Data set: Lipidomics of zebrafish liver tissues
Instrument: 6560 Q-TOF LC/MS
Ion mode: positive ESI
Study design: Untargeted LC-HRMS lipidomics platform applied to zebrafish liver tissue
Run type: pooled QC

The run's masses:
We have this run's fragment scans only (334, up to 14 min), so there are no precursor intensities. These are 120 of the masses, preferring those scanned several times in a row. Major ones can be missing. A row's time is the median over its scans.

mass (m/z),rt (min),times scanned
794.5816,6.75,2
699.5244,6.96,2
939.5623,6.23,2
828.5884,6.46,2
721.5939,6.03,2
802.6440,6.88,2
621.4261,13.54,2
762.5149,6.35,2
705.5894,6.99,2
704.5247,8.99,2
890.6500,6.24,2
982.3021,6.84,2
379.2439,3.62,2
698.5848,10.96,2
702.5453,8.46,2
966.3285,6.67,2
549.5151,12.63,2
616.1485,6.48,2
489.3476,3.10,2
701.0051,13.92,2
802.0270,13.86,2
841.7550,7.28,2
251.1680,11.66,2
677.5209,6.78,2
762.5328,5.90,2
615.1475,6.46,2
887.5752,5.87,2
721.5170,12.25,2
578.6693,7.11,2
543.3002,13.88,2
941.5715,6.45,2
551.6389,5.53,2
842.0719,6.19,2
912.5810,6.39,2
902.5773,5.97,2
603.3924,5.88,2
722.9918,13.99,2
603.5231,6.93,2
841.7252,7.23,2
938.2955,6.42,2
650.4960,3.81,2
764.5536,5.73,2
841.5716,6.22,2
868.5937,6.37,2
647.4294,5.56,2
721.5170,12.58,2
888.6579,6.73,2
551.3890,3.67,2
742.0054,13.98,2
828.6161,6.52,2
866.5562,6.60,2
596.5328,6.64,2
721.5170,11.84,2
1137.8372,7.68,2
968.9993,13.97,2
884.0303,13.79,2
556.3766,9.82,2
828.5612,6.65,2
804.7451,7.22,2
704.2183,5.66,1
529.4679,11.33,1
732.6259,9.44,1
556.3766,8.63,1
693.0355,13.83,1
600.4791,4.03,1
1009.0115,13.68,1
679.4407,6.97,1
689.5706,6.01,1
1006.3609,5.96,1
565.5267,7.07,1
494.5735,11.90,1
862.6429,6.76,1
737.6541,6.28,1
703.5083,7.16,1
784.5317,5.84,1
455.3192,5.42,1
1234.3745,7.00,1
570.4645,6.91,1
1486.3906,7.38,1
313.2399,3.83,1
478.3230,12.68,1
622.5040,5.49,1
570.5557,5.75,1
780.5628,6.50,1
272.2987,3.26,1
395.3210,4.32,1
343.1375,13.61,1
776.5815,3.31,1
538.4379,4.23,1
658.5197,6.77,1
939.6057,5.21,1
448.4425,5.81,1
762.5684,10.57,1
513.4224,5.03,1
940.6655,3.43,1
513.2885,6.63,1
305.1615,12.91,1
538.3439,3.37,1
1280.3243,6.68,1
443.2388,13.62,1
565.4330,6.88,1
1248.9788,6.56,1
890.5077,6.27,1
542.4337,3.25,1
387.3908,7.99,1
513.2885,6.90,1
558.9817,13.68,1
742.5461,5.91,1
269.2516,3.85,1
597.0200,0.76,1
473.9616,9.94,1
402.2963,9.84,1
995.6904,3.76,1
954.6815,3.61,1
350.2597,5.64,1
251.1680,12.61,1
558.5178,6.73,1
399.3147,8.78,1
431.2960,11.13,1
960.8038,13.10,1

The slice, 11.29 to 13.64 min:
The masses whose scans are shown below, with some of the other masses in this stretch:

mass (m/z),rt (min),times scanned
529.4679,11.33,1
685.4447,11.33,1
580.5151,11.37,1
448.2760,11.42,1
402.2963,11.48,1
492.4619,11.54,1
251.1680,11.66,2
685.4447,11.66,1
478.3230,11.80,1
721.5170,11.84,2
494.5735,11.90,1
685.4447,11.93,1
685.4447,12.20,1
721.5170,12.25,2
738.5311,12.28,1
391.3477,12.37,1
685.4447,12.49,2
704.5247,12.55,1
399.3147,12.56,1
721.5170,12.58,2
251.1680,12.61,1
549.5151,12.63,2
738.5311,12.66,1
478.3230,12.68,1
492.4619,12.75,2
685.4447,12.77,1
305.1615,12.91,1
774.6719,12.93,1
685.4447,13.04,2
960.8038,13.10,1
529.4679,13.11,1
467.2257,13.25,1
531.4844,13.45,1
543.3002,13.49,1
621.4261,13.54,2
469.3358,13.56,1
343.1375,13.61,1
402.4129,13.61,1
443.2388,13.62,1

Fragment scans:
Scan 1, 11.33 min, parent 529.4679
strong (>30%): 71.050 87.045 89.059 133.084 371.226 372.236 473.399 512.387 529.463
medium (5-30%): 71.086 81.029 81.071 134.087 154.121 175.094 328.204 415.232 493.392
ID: Precursor loses C4H8 to 473.399. Low-mass fragments fit 89.059 C4H9O2+, 71.086 C5H11+, 71.050 C4H7O+.

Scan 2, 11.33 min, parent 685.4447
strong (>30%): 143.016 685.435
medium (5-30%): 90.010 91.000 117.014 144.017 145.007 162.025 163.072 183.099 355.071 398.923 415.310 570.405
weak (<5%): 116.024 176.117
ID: Tentative composition C42H63NaO4P+. This ion alone may not settle the call.

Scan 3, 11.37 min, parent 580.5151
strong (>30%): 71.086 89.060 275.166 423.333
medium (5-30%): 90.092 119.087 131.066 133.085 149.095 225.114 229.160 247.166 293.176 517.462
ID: Low-mass fragments fit 90.092 C4H12NO+, 89.060 C4H9O2+, 71.086 C5H11+.

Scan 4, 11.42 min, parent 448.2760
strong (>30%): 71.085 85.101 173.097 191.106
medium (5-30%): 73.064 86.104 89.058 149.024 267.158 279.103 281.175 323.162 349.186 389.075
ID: Low-mass fragments fit 85.101 C6H13+, 71.085 C5H11+.

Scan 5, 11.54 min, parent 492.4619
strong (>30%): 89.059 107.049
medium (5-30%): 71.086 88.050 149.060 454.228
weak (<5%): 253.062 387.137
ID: Low-mass fragments fit 89.059 C4H9O2+, 71.086 C5H11+.

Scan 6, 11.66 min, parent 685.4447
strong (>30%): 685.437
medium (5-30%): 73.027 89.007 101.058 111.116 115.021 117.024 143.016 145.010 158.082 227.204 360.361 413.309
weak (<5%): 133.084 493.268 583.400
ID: Tentative composition C42H63NaO4P+. This ion alone may not settle the call.

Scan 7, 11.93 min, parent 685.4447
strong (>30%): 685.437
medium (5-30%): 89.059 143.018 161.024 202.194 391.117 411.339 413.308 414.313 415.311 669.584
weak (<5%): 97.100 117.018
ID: Tentative composition C42H63NaO4P+. This ion alone may not settle the call.

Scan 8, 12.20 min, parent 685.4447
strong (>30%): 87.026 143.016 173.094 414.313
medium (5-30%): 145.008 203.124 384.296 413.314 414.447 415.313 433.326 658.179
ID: Tentative composition C42H63NaO4P+. This ion alone may not settle the call.

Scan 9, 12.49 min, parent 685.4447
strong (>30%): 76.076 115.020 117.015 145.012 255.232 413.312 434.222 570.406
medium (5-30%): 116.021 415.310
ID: Tentative composition C42H63NaO4P+. This ion alone may not settle the call.

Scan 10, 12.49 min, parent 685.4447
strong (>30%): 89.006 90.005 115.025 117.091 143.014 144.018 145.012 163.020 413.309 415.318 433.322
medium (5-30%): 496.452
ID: Tentative composition C42H63NaO4P+. This ion alone may not settle the call.

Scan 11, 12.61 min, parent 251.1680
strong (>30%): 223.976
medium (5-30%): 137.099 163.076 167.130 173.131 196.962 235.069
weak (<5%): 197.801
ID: Tentative composition C15H23O3+. Possibly formed in the source. Much of the strong signal is not assigned to this ion.

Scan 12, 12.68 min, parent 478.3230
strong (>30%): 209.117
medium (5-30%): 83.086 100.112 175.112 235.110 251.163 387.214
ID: Candidate ion formulas, none certain: C24H48NO6S+ 0.34. Low-mass fragments fit 100.112 C6H14N+, 83.086 C6H11+.

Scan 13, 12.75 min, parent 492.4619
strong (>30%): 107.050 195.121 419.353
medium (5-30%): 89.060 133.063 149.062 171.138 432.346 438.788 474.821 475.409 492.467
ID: Low-mass fragments fit 107.050 C7H7O+, 89.060 C4H9O2+.

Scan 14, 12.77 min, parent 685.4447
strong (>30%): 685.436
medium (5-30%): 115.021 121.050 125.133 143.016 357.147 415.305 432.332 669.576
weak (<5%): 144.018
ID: Tentative composition C42H63NaO4P+. This ion alone may not settle the call.

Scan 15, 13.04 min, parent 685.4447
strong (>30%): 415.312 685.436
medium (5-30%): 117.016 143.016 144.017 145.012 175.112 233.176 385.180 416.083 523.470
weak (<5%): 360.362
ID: Tentative composition C42H63NaO4P+. This ion alone may not settle the call.

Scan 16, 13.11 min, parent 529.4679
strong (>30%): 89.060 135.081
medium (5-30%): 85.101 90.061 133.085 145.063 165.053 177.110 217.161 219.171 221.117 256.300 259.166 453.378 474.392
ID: Low-mass fragments fit 135.081 C9H11O+, 89.060 C4H9O2+, 85.101 C6H13+.

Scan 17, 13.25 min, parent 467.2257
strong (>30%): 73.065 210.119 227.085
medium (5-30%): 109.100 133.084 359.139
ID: No annotation.

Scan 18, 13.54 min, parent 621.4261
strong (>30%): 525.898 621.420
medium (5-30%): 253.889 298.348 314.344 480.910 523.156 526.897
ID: Tentative composition C30H62NaO11+. This ion alone may not settle the call. Much of the strong signal is not assigned to this ion.

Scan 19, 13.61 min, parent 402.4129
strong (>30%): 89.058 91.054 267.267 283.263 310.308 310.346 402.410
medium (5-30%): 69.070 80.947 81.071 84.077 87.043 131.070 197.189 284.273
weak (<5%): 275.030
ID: Ion formula C28H52N+; adduct and structure open.

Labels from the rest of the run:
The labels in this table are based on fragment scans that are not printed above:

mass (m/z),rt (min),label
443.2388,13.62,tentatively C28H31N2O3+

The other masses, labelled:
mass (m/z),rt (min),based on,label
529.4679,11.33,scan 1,unlabelled
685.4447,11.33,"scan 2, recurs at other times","tentatively C42H63NaO4P+ (perhaps background, or a peak's tail)"
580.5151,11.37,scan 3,unlabelled
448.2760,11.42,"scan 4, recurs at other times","unlabelled (perhaps background, or a peak's tail)"
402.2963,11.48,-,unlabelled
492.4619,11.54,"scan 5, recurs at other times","unlabelled (perhaps background, or a peak's tail)"
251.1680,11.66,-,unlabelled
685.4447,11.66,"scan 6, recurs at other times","tentatively C42H63NaO4P+ (perhaps background, or a peak's tail)"
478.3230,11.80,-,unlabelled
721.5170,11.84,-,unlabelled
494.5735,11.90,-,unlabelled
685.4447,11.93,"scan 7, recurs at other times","tentatively C42H63NaO4P+ (perhaps background, or a peak's tail)"
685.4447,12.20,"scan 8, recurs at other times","tentatively C42H63NaO4P+ (perhaps background, or a peak's tail)"
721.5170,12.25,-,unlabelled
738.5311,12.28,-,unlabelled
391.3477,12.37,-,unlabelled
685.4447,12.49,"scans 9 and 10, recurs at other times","tentatively C42H63NaO4P+ (perhaps background, or a peak's tail)"
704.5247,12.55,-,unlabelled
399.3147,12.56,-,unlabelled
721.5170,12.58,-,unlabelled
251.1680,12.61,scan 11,tentatively C15H23O3+ (the spectrum may be mixed)
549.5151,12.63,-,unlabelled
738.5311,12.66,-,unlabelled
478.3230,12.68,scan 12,unlabelled
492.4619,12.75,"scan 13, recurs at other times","unlabelled (perhaps background, or a peak's tail)"
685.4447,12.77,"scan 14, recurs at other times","tentatively C42H63NaO4P+ (perhaps background, or a peak's tail)"
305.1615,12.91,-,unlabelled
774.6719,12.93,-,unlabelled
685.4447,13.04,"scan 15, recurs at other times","tentatively C42H63NaO4P+ (perhaps background, or a peak's tail)"
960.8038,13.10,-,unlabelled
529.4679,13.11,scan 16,unlabelled
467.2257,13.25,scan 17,unlabelled
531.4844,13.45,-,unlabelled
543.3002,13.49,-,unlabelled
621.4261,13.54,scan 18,tentatively C30H62NaO11+ (the spectrum may be mixed)
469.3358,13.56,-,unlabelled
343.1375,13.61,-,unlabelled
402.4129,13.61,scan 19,probably C28H52N+